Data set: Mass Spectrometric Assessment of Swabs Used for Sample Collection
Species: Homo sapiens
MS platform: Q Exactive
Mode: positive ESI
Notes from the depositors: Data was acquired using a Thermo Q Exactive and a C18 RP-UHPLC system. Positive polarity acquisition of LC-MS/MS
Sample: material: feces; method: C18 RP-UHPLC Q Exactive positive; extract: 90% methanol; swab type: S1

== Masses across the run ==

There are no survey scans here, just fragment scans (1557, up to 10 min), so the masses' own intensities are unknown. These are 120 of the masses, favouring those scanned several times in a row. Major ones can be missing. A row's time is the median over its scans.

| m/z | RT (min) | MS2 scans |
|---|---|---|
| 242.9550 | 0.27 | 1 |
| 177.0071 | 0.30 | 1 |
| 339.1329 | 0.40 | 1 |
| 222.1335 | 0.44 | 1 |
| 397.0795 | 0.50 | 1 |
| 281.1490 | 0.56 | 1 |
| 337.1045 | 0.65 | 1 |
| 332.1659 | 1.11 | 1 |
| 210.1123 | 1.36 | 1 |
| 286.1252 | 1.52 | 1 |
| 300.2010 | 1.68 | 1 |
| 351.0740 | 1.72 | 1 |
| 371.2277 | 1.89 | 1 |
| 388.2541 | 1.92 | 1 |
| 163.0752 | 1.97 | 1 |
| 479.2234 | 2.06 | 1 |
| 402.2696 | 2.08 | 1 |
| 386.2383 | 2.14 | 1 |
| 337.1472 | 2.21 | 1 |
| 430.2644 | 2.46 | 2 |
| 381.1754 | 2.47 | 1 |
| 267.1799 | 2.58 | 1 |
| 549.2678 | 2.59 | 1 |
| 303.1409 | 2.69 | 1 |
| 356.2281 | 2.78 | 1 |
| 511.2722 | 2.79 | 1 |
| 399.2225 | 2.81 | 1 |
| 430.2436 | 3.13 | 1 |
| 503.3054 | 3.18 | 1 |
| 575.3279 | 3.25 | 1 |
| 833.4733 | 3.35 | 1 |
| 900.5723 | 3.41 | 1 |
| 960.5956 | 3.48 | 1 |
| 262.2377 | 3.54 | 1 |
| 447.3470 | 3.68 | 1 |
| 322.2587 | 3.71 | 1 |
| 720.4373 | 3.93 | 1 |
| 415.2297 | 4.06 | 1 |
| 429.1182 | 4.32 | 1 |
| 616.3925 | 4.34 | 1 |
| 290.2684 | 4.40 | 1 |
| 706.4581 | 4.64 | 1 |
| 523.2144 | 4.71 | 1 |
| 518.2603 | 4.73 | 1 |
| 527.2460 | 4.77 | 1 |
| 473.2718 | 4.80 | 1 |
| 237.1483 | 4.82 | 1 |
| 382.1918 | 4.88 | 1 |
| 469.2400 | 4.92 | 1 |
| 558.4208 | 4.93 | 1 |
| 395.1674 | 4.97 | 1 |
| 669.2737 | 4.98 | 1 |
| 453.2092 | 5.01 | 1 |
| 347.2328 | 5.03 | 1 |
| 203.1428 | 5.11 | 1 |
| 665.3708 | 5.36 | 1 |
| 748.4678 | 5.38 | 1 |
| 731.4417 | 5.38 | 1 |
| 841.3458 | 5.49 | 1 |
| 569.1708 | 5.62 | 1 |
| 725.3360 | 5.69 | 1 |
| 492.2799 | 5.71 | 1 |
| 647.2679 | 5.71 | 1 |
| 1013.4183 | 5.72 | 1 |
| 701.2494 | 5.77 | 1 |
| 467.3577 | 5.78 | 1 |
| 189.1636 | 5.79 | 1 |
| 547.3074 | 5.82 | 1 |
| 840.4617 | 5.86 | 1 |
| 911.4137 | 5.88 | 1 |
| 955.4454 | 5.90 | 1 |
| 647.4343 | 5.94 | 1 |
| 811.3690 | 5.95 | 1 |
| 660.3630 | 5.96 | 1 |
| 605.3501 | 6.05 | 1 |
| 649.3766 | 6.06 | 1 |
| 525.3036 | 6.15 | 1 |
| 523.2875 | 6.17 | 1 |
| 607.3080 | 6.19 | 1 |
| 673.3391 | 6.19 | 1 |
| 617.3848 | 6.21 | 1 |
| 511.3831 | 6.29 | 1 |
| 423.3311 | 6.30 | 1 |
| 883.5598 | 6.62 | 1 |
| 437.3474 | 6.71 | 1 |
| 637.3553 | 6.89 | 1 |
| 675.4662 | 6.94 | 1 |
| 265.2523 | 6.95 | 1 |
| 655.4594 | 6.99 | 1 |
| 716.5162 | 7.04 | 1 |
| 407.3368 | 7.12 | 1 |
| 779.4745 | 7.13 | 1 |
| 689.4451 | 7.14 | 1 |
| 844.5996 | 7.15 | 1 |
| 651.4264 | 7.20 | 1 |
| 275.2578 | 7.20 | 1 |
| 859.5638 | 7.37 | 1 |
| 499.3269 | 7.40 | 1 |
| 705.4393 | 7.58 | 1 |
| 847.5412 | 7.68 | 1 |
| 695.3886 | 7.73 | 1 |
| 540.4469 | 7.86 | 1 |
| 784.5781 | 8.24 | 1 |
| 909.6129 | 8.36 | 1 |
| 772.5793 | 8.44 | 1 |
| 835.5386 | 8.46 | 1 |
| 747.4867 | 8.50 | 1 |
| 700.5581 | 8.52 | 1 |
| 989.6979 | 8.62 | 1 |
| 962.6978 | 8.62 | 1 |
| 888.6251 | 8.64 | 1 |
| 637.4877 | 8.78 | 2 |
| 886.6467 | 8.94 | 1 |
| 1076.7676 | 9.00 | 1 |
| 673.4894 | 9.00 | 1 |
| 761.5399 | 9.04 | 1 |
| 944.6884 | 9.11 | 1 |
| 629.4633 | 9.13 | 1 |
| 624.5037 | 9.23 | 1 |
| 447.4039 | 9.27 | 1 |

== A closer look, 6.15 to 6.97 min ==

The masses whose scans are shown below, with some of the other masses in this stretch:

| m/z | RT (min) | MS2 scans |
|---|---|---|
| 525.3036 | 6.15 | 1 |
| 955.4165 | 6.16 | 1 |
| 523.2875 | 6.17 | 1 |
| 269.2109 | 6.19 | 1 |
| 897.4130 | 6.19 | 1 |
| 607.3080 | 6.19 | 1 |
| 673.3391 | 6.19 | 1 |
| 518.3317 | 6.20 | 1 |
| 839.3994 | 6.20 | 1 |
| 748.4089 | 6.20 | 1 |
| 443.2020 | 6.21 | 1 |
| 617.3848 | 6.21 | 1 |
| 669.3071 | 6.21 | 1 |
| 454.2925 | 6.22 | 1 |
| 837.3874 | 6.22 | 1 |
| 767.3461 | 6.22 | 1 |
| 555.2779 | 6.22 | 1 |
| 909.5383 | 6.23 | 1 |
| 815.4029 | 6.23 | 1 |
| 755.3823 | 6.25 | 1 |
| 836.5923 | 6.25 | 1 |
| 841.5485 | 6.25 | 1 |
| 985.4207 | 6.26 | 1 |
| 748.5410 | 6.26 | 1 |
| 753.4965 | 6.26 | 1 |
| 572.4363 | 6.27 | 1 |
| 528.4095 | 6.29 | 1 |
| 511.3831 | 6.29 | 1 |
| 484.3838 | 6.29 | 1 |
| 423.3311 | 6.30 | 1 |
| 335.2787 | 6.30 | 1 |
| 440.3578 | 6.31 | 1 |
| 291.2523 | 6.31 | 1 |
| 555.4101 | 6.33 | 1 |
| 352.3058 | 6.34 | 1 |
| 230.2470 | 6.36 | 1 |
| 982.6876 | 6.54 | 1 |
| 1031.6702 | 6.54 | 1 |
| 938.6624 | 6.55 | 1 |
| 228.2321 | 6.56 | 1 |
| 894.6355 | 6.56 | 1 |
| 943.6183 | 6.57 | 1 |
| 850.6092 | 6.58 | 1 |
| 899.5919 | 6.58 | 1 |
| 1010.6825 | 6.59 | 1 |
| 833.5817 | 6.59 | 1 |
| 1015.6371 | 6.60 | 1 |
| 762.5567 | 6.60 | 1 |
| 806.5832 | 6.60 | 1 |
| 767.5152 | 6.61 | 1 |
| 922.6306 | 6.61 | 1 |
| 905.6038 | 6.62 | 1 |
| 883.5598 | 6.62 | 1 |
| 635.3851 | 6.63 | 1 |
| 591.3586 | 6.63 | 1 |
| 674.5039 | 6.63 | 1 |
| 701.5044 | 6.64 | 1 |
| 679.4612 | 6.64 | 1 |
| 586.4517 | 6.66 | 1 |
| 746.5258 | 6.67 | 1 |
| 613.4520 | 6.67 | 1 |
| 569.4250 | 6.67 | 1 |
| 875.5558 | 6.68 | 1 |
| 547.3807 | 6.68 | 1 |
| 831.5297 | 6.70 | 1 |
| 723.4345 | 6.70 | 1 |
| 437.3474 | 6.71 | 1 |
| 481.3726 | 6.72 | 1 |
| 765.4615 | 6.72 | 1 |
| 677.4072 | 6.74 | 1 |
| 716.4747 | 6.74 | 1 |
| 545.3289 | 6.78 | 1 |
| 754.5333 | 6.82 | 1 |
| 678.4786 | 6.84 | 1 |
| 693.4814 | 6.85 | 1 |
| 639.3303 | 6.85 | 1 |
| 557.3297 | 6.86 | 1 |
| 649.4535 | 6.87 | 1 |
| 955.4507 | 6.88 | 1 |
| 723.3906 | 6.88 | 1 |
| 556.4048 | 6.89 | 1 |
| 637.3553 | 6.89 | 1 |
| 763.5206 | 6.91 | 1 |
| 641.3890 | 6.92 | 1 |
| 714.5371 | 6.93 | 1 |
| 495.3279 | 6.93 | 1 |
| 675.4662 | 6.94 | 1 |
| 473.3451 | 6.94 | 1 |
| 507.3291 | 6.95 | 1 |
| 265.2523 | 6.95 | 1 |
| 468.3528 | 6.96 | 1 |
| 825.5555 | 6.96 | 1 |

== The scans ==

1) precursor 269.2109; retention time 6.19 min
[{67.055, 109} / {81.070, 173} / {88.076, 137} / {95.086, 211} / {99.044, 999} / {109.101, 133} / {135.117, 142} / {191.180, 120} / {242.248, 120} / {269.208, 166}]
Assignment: Ion C16H29O3+, likely [M+H]+ of C16H28O3; structure open.
Peaks:
- 67.055: C5H7+
- 81.070: C6H9+
- 95.086: C7H11+
- 99.044: C5H7O2+
- 109.101: C8H13+
- 135.117: C10H15+
- 191.180: C14H23+
- 269.208: precursor

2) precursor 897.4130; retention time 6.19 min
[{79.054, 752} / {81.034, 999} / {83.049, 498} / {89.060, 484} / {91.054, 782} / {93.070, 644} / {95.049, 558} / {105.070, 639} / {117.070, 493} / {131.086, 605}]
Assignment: Fragments with one fitting formula: 131.086 C10H11+, 117.070 C9H9+, 105.070 C8H9+, 95.049 C6H7O+, 93.070 C7H9+, 91.054 C7H7+, 89.060 C4H9O2+, 83.049 C5H7O+, 81.034 C5H5O+, 79.054 C6H7+.

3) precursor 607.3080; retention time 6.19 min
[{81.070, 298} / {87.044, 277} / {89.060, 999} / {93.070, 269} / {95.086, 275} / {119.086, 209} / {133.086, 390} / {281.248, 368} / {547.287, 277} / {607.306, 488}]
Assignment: Ranked ion formulas (unconfirmed): C30H48NaO11+ 0.31. Neutral losses: C2H4O2 to 547.287. Fragments with one fitting formula: 119.086 C9H11+, 95.086 C7H11+, 93.070 C7H9+, 89.060 C4H9O2+, 87.044 C4H7O2+, 81.070 C6H9+.

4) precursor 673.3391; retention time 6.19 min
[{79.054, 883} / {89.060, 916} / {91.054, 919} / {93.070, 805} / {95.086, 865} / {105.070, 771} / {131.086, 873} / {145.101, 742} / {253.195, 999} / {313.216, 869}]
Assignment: Ranked ion formulas (unconfirmed): C31H54NaO14+ 0.14. Fragments with one fitting formula: 145.101 C11H13+, 131.086 C10H11+, 105.070 C8H9+, 95.086 C7H11+, 93.070 C7H9+, 91.054 C7H7+, 89.060 C4H9O2+, 79.054 C6H7+.

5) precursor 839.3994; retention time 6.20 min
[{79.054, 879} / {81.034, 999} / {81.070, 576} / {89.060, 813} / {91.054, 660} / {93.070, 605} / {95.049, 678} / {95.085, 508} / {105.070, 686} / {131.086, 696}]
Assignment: Fragments with one fitting formula: 131.086 C10H11+, 105.070 C8H9+, 95.085 C7H11+, 95.049 C6H7O+, 93.070 C7H9+, 91.054 C7H7+, 89.060 C4H9O2+, 81.070 C6H9+, 81.034 C5H5O+, 79.054 C6H7+.

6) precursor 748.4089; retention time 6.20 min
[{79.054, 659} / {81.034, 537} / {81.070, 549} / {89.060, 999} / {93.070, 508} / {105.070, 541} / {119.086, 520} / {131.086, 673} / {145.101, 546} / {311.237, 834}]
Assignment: Ion C36H62NO15+, likely [M+NH4]+ of C36H58O15; structure open.
Peaks:
- 79.054: C6H7+
- 81.034: C5H5O+
- 81.070: C6H9+
- 89.060: C4H9O2+
- 93.070: C7H9+
- 105.070: C8H9+
- 119.086: C9H11+
- 131.086: C10H11+
- 145.101: C11H13+
- 311.237: C22H31O+

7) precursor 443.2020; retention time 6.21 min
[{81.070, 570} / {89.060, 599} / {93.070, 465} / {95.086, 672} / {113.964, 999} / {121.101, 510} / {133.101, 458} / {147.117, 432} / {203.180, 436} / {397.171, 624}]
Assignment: Fragments with one fitting formula: 147.117 C11H15+, 121.101 C9H13+, 95.086 C7H11+, 93.070 C7H9+, 89.060 C4H9O2+, 81.070 C6H9+.

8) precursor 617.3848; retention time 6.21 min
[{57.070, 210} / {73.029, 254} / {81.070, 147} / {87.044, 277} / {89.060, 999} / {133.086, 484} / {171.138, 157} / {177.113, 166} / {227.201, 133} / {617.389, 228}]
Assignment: Fragments with one fitting formula: 171.138 C10H19O2+, 89.060 C4H9O2+, 87.044 C4H7O2+, 81.070 C6H9+, 73.029 C3H5O2+, 57.070 C4H9+.

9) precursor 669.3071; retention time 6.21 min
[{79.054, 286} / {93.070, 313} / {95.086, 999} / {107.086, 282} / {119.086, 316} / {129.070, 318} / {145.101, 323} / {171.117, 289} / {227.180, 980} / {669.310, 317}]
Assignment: Ranked ion formulas (unconfirmed): C40H45O9+ 0.09. Fragments with one fitting formula: 171.117 C13H15+, 145.101 C11H13+, 129.070 C10H9+, 119.086 C9H11+, 107.086 C8H11+, 95.086 C7H11+, 93.070 C7H9+, 79.054 C6H7+.

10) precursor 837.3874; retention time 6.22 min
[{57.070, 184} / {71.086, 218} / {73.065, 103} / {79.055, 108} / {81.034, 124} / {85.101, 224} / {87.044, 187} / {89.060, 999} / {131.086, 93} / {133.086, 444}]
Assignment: Fragments with one fitting formula: 131.086 C10H11+, 89.060 C4H9O2+, 87.044 C4H7O2+, 85.101 C6H13+, 81.034 C5H5O+, 79.055 C6H7+, 73.065 C4H9O+, 71.086 C5H11+, 57.070 C4H9+.

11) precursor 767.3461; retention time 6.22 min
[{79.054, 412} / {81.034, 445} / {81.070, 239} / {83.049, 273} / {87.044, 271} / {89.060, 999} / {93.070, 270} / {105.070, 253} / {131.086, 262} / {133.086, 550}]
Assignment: Fragments with one fitting formula: 131.086 C10H11+, 105.070 C8H9+, 93.070 C7H9+, 89.060 C4H9O2+, 87.044 C4H7O2+, 83.049 C5H7O+, 81.070 C6H9+, 81.034 C5H5O+, 79.054 C6H7+.

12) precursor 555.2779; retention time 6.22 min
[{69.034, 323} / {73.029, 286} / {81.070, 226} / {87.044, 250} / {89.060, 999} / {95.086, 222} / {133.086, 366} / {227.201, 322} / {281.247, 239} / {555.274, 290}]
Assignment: Ion formula probably C26H44NaO11+. Another ion of the same compound would help confirm this.
Peaks:
- 69.034: C4H5O+
- 73.029: C3H5O2+
- 81.070: C6H9+
- 87.044: C4H7O2+
- 89.060: C4H9O2+
- 95.086: C7H11+
- 227.201: C14H27O2+
- 281.247: C18H33O2+
- 555.274: precursor

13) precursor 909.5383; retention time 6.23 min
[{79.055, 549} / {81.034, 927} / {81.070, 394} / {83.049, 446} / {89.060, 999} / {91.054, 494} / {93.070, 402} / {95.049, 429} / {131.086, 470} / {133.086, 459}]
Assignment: Fragments with one fitting formula: 131.086 C10H11+, 95.049 C6H7O+, 93.070 C7H9+, 91.054 C7H7+, 89.060 C4H9O2+, 83.049 C5H7O+, 81.070 C6H9+, 81.034 C5H5O+, 79.055 C6H7+.

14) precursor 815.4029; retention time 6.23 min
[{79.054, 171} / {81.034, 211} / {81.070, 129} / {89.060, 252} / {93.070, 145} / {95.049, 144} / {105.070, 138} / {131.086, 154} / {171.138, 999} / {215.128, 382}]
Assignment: Fragments with one fitting formula: 171.138 C10H19O2+, 131.086 C10H11+, 105.070 C8H9+, 95.049 C6H7O+, 93.070 C7H9+, 89.060 C4H9O2+, 81.070 C6H9+, 81.034 C5H5O+, 79.054 C6H7+.

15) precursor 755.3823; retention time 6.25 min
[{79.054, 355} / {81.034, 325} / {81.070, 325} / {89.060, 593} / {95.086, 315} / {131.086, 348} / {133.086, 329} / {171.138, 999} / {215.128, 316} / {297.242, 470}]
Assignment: Ranked ion formulas (unconfirmed): C38H59O15+ 0.15; C36H60NaO15+ 0.09. Fragments with one fitting formula: 171.138 C10H19O2+, 131.086 C10H11+, 95.086 C7H11+, 89.060 C4H9O2+, 81.070 C6H9+, 81.034 C5H5O+, 79.054 C6H7+.

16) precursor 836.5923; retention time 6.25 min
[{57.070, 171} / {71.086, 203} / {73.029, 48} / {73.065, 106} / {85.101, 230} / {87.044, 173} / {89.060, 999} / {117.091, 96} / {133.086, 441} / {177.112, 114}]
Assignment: Ion C40H86NO16+, likely [M+NH4]+ of C40H82O16; structure open. Likely class: Organooxygen compounds.
Ranked candidates for C40H82O16 [M+NH4]+:
- CCCCCCCCCCOCCOCCOCCOCCOCCOCCOCCOCCOCCOCCOCCOCCOCCOCCOCCO 0.48
- other 0.52
Peaks:
- 57.070: C4H9+
- 71.086: C5H11+
- 73.029: C3H5O2+
- 73.065: C4H9O+
- 85.101: C6H13+
- 87.044: C4H7O2+
- 89.060: C4H9O2+
- 117.091: C6H13O2+

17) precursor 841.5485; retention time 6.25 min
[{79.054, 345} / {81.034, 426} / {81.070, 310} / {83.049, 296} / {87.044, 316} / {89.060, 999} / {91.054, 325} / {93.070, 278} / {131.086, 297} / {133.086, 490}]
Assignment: Elutes with scan 16, and the two masses fit one molecule, C40H82O16, as [M+NH4]+ there and [M+Na]+ here. So this ion is probably C40H82NaO16+.
Peaks:
- 79.054: C6H7+
- 81.034: C5H5O+
- 81.070: C6H9+
- 83.049: C5H7O+
- 87.044: C4H7O2+
- 89.060: C4H9O2+
- 91.054: C7H7+
- 93.070: C7H9+
- 131.086: C10H11+

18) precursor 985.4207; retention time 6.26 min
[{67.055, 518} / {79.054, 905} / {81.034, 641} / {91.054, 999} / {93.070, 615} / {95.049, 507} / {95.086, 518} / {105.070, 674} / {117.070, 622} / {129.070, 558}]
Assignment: Fragments with one fitting formula: 129.070 C10H9+, 117.070 C9H9+, 105.070 C8H9+, 95.086 C7H11+, 95.049 C6H7O+, 93.070 C7H9+, 91.054 C7H7+, 81.034 C5H5O+, 79.054 C6H7+, 67.055 C5H7+.

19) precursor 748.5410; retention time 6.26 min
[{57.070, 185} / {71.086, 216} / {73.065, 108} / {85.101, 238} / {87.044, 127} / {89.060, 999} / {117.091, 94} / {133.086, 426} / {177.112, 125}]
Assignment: Tentatively CCCCCCCCCCOCCOCCOCCOCCOCCOCCOCCOCCOCCOCCOCCOCCOCCO or a related isomer (C36H74O14, [M+NH4]+). Likely class: Organooxygen compounds.
Peaks:
- 57.070: C4H9+
- 71.086: C5H11+
- 73.065: C4H9O+
- 85.101: C6H13+
- 87.044: C4H7O2+
- 89.060: C4H9O2+
- 117.091: C6H13O2+

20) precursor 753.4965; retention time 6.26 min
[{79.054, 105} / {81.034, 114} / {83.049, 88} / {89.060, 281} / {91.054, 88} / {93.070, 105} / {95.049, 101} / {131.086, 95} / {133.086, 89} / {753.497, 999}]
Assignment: Appears at about the same time as scan 19, and together they fit one molecule, C36H74O14, as [M+NH4]+ there and [M+Na]+ here. Tentatively CCCCCCCCCCOCCOCCOCCOCCOCCOCCOCCOCCOCCOCCOCCOCCOCCO or a related isomer (C36H74O14, [M+Na]+). Likely class: Organooxygen compounds. Another ion of the same compound would help confirm this.
Peaks:
- 79.054: C6H7+
- 81.034: C5H5O+
- 83.049: C5H7O+
- 89.060: C4H9O2+
- 91.054: C7H7+
- 93.070: C7H9+
- 95.049: C6H7O+
- 131.086: C10H11+
- 753.497: precursor

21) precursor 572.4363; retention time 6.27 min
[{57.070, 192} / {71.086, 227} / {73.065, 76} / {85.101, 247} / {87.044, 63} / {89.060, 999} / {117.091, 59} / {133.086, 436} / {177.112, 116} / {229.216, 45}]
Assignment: Tentatively CCCCCCCCCCOCCOCCOCCOCCOCCOCCOCCOCCOCCO or a related isomer (C28H58O10, [M+NH4]+). Likely class: Organooxygen compounds.
Peaks:
- 57.070: C4H9+
- 71.086: C5H11+
- 73.065: C4H9O+
- 85.101: C6H13+
- 87.044: C4H7O2+
- 89.060: C4H9O2+
- 117.091: C6H13O2+
- 229.216: C14H29O2+

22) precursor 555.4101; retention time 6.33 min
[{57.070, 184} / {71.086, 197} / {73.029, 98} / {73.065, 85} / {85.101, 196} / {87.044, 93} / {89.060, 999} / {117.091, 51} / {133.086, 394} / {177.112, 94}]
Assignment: Elutes with scan 21, and the two masses fit one molecule, C28H58O10, as [M+NH4]+ there and [M+H]+ here. Tentatively CCCCCCCCCCOCCOCCOCCOCCOCCOCCOCCOCCOCCO or a related isomer (C28H58O10, [M+H]+). Likely class: Organooxygen compounds.
Peaks:
- 57.070: C4H9+
- 71.086: C5H11+
- 73.029: C3H5O2+
- 73.065: C4H9O+
- 85.101: C6H13+
- 87.044: C4H7O2+
- 89.060: C4H9O2+
- 117.091: C6H13O2+

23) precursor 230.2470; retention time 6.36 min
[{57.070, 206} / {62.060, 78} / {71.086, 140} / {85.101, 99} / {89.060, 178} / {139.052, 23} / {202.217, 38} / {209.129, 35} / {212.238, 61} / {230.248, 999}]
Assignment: Ion formula probably C14H32NO+.
Peaks:
- 57.070: C4H9+
- 62.060: C2H8NO+
- 71.086: C5H11+
- 85.101: C6H13+
- 202.217: C12H28NO+
- 212.238: C14H30N+
- 230.248: precursor

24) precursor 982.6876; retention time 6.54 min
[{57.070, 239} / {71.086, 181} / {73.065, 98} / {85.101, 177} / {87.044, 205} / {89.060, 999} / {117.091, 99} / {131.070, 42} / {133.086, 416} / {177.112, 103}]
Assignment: Ion C47H100NO19+, likely [M+NH4]+ of C47H96O19; structure open.
Ranked candidates for C47H96O19 [M+NH4]+:
- CCCCCCCCCCCOCCOCCOCCOCCOCCOCCOCCOCCOCCOCCOCCOCCOCCOCCOCCOCCOCCOCCO 0.44
- other 0.56
Peaks:
- 57.070: C4H9+
- 71.086: C5H11+
- 73.065: C4H9O+
- 85.101: C6H13+
- 87.044: C4H7O2+
- 89.060: C4H9O2+
- 117.091: C6H13O2+
- 131.070: C6H11O3+

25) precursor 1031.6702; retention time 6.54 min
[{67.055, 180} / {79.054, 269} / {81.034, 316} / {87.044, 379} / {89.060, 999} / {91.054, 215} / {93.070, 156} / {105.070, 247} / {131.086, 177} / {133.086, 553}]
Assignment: Fragments with one fitting formula: 131.086 C10H11+, 105.070 C8H9+, 93.070 C7H9+, 91.054 C7H7+, 89.060 C4H9O2+, 87.044 C4H7O2+, 81.034 C5H5O+, 79.054 C6H7+, 67.055 C5H7+.

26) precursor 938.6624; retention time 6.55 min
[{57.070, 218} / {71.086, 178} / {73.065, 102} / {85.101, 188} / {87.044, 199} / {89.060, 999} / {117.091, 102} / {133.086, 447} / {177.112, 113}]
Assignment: Tentatively CCCCCCCCCCCOCCOCCOCCOCCOCCOCCOCCOCCOCCOCCOCCOCCOCCOCCOCCOCCOCCO or a related isomer (C45H92O18, [M+NH4]+). Likely class: Organooxygen compounds.
Peaks:
- 57.070: C4H9+
- 71.086: C5H11+
- 73.065: C4H9O+
- 85.101: C6H13+
- 87.044: C4H7O2+
- 89.060: C4H9O2+
- 117.091: C6H13O2+

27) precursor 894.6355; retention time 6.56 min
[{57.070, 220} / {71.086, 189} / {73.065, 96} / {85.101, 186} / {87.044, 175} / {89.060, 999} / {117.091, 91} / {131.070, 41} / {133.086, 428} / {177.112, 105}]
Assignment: Tentatively CCCCCCCCCCCOCCOCCOCCOCCOCCOCCOCCOCCOCCOCCOCCOCCOCCOCCOCCOCCO or a related isomer (C43H88O17, [M+NH4]+). Likely class: Organooxygen compounds.
Peaks:
- 57.070: C4H9+
- 71.086: C5H11+
- 73.065: C4H9O+
- 85.101: C6H13+
- 87.044: C4H7O2+
- 89.060: C4H9O2+
- 117.091: C6H13O2+
- 131.070: C6H11O3+

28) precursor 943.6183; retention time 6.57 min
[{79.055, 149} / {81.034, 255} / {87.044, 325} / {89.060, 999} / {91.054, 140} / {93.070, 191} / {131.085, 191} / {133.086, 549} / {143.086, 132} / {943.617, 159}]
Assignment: Appears at about the same time as scan 26, and the two masses fit one molecule, C45H92O18, as [M+NH4]+ there and [M+Na]+ here. That would make the ion C45H92NaO18+.
Peaks:
- 79.055: C6H7+
- 81.034: C5H5O+
- 87.044: C4H7O2+
- 89.060: C4H9O2+
- 91.054: C7H7+
- 93.070: C7H9+
- 131.085: C10H11+
- 143.086: C11H11+
- 943.617: precursor

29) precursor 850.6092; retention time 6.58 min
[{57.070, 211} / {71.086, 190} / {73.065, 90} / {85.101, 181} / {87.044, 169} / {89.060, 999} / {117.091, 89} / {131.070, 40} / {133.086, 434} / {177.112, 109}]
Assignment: Tentatively CCCCCCCCCCCOCCOCCOCCOCCOCCOCCOCCOCCOCCOCCOCCOCCOCCOCCOCCO or a related isomer (C41H84O16, [M+NH4]+). Likely class: Organooxygen compounds.
Ranked candidates for C41H84O16 [M+NH4]+:
- CCCCCCCCCCCOCCOCCOCCOCCOCCOCCOCCOCCOCCOCCOCCOCCOCCOCCOCCO 0.40
- other 0.60
Peaks:
- 57.070: C4H9+
- 71.086: C5H11+
- 73.065: C4H9O+
- 85.101: C6H13+
- 87.044: C4H7O2+
- 89.060: C4H9O2+
- 117.091: C6H13O2+
- 131.070: C6H11O3+

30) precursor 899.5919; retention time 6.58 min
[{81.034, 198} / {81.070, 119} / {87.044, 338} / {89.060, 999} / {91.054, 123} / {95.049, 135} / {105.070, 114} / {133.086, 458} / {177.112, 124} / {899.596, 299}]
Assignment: Appears at about the same time as scan 27, and together they fit one molecule, C43H88O17, as [M+NH4]+ there and [M+Na]+ here. Tentatively CCCCCCCCCCCOCCOCCOCCOCCOCCOCCOCCOCCOCCOCCOCCOCCOCCOCCOCCOCCO or a related isomer (C43H88O17, [M+Na]+). Likely class: Organooxygen compounds. Another ion of the same compound would help confirm this.
Peaks:
- 81.034: C5H5O+
- 81.070: C6H9+
- 87.044: C4H7O2+
- 89.060: C4H9O2+
- 91.054: C7H7+
- 95.049: C6H7O+
- 105.070: C8H9+
- 899.596: precursor

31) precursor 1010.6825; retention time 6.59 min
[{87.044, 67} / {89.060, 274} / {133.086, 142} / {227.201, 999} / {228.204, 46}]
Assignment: Ion C48H100NO20+, likely [M+NH4]+ of C48H96O20; structure open.
Ranked candidates for C48H96O20 [M+NH4]+:
- CCCCCCCCCCCC(=O)OCCOCCOCCOCCOCCOCCOCCOCCOCCOCCOCCOCCOCCOCCOCCOCCOCCOCCO (in silico) 0.19
- other 0.81
Peaks:
- 87.044: C4H7O2+
- 89.060: C4H9O2+
- 227.201: C14H27O2+

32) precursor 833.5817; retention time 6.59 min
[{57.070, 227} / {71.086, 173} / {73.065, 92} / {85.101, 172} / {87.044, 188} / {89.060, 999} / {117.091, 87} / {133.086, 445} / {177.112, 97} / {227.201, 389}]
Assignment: Comes out with scan 29, and the two masses fit one molecule, C41H84O16, as [M+NH4]+ there and [M+H]+ here. Tentatively CCCCCCCCCCCOCCOCCOCCOCCOCCOCCOCCOCCOCCOCCOCCOCCOCCOCCOCCO or a related isomer (C41H84O16, [M+H]+). Likely class: Organooxygen compounds.
Ranked candidates for C41H84O16 [M+H]+:
- CCCCCCCCCCCOCCOCCOCCOCCOCCOCCOCCOCCOCCOCCOCCOCCOCCOCCOCCO 0.34
- other 0.66
Peaks:
- 57.070: C4H9+
- 71.086: C5H11+
- 73.065: C4H9O+
- 85.101: C6H13+
- 87.044: C4H7O2+
- 89.060: C4H9O2+
- 117.091: C6H13O2+
- 227.201: C14H27O2+

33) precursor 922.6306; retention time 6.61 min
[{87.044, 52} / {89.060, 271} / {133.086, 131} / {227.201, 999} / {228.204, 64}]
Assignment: Tentatively CCCCCCCCCCCC(=O)OCCOCCOCCOCCOCCOCCOCCOCCOCCOCCOCCOCCOCCOCCOCCOCCO or a related isomer (C44H88O18, [M+NH4]+). Likely class: Fatty Acyls.
Peaks:
- 87.044: C4H7O2+
- 89.060: C4H9O2+
- 227.201: C14H27O2+

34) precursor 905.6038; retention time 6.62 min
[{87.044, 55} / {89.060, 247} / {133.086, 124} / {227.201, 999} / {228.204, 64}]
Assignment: Comes out with scan 33, and the two masses fit one molecule, C44H88O18, as [M+NH4]+ there and [M+H]+ here. The ion is then C44H89O18+.
Peaks:
- 87.044: C4H7O2+
- 89.060: C4H9O2+
- 227.201: C14H27O2+

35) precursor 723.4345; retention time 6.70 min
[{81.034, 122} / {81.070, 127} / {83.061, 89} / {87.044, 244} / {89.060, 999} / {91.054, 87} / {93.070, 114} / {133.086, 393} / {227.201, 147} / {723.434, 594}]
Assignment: Fragments with one fitting formula: 93.070 C7H9+, 91.054 C7H7+, 89.060 C4H9O2+, 87.044 C4H7O2+, 83.061 C4H7N2+, 81.070 C6H9+, 81.034 C5H5O+.

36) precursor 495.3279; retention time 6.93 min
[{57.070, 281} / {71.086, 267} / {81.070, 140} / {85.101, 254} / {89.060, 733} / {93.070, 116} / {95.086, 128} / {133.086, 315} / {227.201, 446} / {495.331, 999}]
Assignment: Ranked ion formulas (unconfirmed): C23H47N2O9+ 0.25. Fragments with one fitting formula: 95.086 C7H11+, 93.070 C7H9+, 89.060 C4H9O2+, 85.101 C6H13+, 81.070 C6H9+, 71.086 C5H11+, 57.070 C4H9+.

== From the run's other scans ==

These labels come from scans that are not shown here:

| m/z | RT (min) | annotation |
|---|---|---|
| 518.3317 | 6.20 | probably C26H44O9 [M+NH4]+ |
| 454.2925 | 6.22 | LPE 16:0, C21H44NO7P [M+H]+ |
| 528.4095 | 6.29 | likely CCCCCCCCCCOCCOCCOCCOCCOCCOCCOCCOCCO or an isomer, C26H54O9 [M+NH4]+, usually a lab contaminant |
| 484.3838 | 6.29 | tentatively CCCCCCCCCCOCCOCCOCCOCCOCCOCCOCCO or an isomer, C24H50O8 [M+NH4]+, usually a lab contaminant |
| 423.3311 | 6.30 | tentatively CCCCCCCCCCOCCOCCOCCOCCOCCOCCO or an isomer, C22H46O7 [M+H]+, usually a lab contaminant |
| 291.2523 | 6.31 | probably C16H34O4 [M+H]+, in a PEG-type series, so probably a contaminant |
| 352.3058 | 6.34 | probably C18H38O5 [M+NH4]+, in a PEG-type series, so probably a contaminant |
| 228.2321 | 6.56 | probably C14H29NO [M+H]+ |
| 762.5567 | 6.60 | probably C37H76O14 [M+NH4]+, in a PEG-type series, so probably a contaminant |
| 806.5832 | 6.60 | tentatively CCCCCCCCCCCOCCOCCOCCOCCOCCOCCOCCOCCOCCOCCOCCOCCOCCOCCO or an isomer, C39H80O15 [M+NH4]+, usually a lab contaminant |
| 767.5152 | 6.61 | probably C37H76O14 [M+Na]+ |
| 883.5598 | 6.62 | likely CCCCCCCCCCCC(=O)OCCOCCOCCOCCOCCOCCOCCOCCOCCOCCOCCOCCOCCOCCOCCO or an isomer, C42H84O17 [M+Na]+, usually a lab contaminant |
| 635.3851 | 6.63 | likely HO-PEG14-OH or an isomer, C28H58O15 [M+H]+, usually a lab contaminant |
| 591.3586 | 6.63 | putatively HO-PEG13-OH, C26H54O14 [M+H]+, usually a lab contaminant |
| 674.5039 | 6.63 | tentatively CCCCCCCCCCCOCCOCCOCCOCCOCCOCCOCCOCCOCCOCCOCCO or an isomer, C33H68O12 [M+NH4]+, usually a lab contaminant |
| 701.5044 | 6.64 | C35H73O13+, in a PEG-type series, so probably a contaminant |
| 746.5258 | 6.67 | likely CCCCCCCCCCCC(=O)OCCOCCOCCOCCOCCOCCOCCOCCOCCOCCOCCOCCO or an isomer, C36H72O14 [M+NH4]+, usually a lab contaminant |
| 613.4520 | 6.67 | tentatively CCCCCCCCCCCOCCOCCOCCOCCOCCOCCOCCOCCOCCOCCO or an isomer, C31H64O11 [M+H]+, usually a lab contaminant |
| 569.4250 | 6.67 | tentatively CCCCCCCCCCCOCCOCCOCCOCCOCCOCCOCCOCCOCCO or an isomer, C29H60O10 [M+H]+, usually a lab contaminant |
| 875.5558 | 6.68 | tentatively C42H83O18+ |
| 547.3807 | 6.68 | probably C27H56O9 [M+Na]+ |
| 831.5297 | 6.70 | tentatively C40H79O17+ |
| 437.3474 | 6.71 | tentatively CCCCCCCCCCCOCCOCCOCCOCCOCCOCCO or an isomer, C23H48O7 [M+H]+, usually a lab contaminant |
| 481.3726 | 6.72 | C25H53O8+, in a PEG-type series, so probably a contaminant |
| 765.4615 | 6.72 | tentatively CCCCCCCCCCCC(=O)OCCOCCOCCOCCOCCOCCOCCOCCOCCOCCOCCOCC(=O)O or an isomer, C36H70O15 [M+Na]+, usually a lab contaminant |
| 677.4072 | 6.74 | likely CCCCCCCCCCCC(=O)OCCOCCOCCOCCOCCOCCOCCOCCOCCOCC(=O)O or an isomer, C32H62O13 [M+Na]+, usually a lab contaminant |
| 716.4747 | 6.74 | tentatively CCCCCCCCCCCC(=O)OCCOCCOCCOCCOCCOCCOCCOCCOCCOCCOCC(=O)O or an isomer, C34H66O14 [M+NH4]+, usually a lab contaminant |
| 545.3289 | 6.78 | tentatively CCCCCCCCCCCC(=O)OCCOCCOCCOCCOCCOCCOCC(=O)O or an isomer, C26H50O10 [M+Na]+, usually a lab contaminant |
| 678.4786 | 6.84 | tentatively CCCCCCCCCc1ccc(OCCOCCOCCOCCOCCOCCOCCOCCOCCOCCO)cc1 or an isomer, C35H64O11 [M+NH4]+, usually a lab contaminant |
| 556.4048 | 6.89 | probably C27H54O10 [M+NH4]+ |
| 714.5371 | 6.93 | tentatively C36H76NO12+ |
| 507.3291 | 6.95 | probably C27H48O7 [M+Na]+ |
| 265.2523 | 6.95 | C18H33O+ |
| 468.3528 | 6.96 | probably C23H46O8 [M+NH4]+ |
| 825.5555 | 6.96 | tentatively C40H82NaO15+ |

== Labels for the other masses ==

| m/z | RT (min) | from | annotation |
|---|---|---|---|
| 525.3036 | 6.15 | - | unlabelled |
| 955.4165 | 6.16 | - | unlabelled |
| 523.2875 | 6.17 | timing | probably [M+Na]+ of the molecule that gives 518.3317 (C26H44O9) |
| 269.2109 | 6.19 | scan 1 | probably C16H28O3 [M+H]+ |
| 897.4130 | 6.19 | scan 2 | unlabelled |
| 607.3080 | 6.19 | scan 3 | unlabelled |
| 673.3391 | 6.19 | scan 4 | unlabelled |
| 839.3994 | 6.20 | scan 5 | unlabelled |
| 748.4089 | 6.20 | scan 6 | probably C36H58O15 [M+NH4]+ |
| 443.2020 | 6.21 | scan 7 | unlabelled |
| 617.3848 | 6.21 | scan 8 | unlabelled |
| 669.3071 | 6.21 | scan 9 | unlabelled |
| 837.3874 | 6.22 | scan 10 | unlabelled |
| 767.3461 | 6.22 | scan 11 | unlabelled |
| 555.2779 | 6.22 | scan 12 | tentatively C26H44NaO11+ |
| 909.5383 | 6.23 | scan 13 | unlabelled |
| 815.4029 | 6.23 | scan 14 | unlabelled |
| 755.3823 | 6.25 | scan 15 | unlabelled |
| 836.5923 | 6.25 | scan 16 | probably C40H82O16 [M+NH4]+, in a PEG-type series, so probably a contaminant |
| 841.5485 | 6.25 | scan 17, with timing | probably [M+Na]+ of the molecule that gives 836.5923 (C40H82O16), in a PEG-type series, so probably a contaminant |
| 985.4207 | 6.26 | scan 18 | unlabelled |
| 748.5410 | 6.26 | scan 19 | tentatively CCCCCCCCCCOCCOCCOCCOCCOCCOCCOCCOCCOCCOCCOCCOCCOCCO or an isomer, C36H74O14 [M+NH4]+, usually a lab contaminant |
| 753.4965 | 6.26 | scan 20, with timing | probably [M+Na]+ of the molecule that gives 748.5410 (C36H74O14), usually a lab contaminant |
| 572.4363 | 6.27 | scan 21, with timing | probably [M+NH4]+ of the molecule that gives 555.4101 (tentatively CCCCCCCCCCOCCOCCOCCOCCOCCOCCOCCOCCOCCO or an isomer), usually a lab contaminant |
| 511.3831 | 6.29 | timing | probably [M+H]+ of the molecule that gives 528.4095 (likely CCCCCCCCCCOCCOCCOCCOCCOCCOCCOCCOCCO or an isomer), usually a lab contaminant |
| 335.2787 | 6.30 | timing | probably [M+H]+ of the molecule that gives 352.3058 (C18H38O5), in a PEG-type series, so probably a contaminant |
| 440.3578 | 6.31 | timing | probably [M+NH4]+ of the molecule that gives 423.3311 (tentatively CCCCCCCCCCOCCOCCOCCOCCOCCOCCO or an isomer), usually a lab contaminant |
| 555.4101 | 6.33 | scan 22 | tentatively CCCCCCCCCCOCCOCCOCCOCCOCCOCCOCCOCCOCCO or an isomer, C28H58O10 [M+H]+, usually a lab contaminant |
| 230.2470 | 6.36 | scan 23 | tentatively C14H32NO+ |
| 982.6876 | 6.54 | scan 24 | probably C47H96O19 [M+NH4]+, in a PEG-type series, so probably a contaminant |
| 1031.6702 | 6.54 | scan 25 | unlabelled |
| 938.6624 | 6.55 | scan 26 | tentatively CCCCCCCCCCCOCCOCCOCCOCCOCCOCCOCCOCCOCCOCCOCCOCCOCCOCCOCCOCCOCCO or an isomer, C45H92O18 [M+NH4]+, usually a lab contaminant |
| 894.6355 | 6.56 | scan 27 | tentatively CCCCCCCCCCCOCCOCCOCCOCCOCCOCCOCCOCCOCCOCCOCCOCCOCCOCCOCCOCCO or an isomer, C43H88O17 [M+NH4]+, usually a lab contaminant |
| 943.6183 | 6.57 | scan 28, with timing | probably [M+Na]+ of the molecule that gives 938.6624 (C45H92O18), usually a lab contaminant |
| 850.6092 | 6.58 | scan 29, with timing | probably [M+NH4]+ of the molecule that gives 833.5817 (C41H84O16), usually a lab contaminant |
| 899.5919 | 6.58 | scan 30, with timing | probably [M+Na]+ of the molecule that gives 894.6355 (C43H88O17), usually a lab contaminant |
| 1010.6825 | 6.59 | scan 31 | probably C48H96O20 [M+NH4]+ |
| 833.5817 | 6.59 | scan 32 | tentatively CCCCCCCCCCCOCCOCCOCCOCCOCCOCCOCCOCCOCCOCCOCCOCCOCCOCCOCCO or an isomer, C41H84O16 [M+H]+, usually a lab contaminant |
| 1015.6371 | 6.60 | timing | probably [M+Na]+ of the molecule that gives 1010.6825 (C48H96O20) |
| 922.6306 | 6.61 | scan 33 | tentatively CCCCCCCCCCCC(=O)OCCOCCOCCOCCOCCOCCOCCOCCOCCOCCOCCOCCOCCOCCOCCOCCO or an isomer, C44H88O18 [M+NH4]+, usually a lab contaminant |
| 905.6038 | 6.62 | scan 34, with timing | probably [M+H]+ of the molecule that gives 922.6306 (C44H88O18), usually a lab contaminant |
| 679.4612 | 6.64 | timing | probably [M+Na]+ of the molecule that gives 674.5039 (C33H68O12), usually a lab contaminant |
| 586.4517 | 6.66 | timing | probably [M+NH4]+ of the molecule that gives 569.4250 (tentatively CCCCCCCCCCCOCCOCCOCCOCCOCCOCCOCCOCCOCCO or an isomer), usually a lab contaminant |
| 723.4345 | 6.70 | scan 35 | unlabelled |
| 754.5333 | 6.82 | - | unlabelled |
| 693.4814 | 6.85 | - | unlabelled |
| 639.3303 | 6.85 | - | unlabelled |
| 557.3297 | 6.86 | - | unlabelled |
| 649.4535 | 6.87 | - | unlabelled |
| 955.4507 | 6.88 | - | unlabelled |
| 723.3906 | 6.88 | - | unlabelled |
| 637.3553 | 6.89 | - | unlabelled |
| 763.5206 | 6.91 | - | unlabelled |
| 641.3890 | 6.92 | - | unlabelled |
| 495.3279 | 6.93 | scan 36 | unlabelled |
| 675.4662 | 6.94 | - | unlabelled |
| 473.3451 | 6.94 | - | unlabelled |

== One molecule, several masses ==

- At 6.20 min, 2 masses probably come from one molecule, C26H44O9: 518.3317 [M+NH4]+ and 523.2875 [M+Na]+.
- At 6.25 min, 2 masses probably come from one molecule, C40H82O16, in a PEG-type series, so probably a contaminant: 836.5923 [M+NH4]+ and 841.5485 [M+Na]+.
- At 6.26 min, 2 masses probably come from one molecule, tentatively CCCCCCCCCCOCCOCCOCCOCCOCCOCCOCCOCCOCCOCCOCCOCCOCCO or an isomer (C36H74O14), usually a lab contaminant: 748.5410 [M+NH4]+ and 753.4965 [M+Na]+.
- At 6.29 min, 2 masses probably come from one molecule, likely CCCCCCCCCCOCCOCCOCCOCCOCCOCCOCCOCCO or an isomer (C26H54O9), usually a lab contaminant: 528.4095 [M+NH4]+ and 511.3831 [M+H]+.
- At 6.30 min, 2 masses probably come from one molecule, tentatively CCCCCCCCCCOCCOCCOCCOCCOCCOCCO or an isomer (C22H46O7), usually a lab contaminant: 423.3311 [M+H]+ and 440.3578 [M+NH4]+.
- At 6.33 min, 2 masses probably come from one molecule, tentatively CCCCCCCCCCOCCOCCOCCOCCOCCOCCOCCOCCOCCO or an isomer (C28H58O10), usually a lab contaminant: 555.4101 [M+H]+ and 572.4363 [M+NH4]+.
- At 6.34 min, 2 masses probably come from one molecule, C18H38O5, in a PEG-type series, so probably a contaminant: 352.3058 [M+NH4]+ and 335.2787 [M+H]+.
- At 6.55 min, 2 masses probably come from one molecule, tentatively CCCCCCCCCCCOCCOCCOCCOCCOCCOCCOCCOCCOCCOCCOCCOCCOCCOCCOCCOCCOCCO or an isomer (C45H92O18), usually a lab contaminant: 938.6624 [M+NH4]+ and 943.6183 [M+Na]+.
- At 6.56 min, 2 masses probably come from one molecule, tentatively CCCCCCCCCCCOCCOCCOCCOCCOCCOCCOCCOCCOCCOCCOCCOCCOCCOCCOCCOCCO or an isomer (C43H88O17), usually a lab contaminant: 894.6355 [M+NH4]+ and 899.5919 [M+Na]+.
- At 6.59 min, 2 masses probably come from one molecule, C48H96O20: 1010.6825 [M+NH4]+ and 1015.6371 [M+Na]+.
- At 6.59 min, 2 masses probably come from one molecule, tentatively CCCCCCCCCCCOCCOCCOCCOCCOCCOCCOCCOCCOCCOCCOCCOCCOCCOCCOCCO or an isomer (C41H84O16), usually a lab contaminant: 833.5817 [M+H]+ and 850.6092 [M+NH4]+.
- At 6.61 min, 2 masses probably come from one molecule, tentatively CCCCCCCCCCCC(=O)OCCOCCOCCOCCOCCOCCOCCOCCOCCOCCOCCOCCOCCOCCOCCOCCO or an isomer (C44H88O18), usually a lab contaminant: 922.6306 [M+NH4]+ and 905.6038 [M+H]+.
- At 6.63 min, 2 masses probably come from one molecule, tentatively CCCCCCCCCCCOCCOCCOCCOCCOCCOCCOCCOCCOCCOCCOCCO or an isomer (C33H68O12), usually a lab contaminant: 674.5039 [M+NH4]+ and 679.4612 [M+Na]+.
- At 6.67 min, 2 masses probably come from one molecule, tentatively CCCCCCCCCCCOCCOCCOCCOCCOCCOCCOCCOCCOCCO or an isomer (C29H60O10), usually a lab contaminant: 569.4250 [M+H]+ and 586.4517 [M+NH4]+.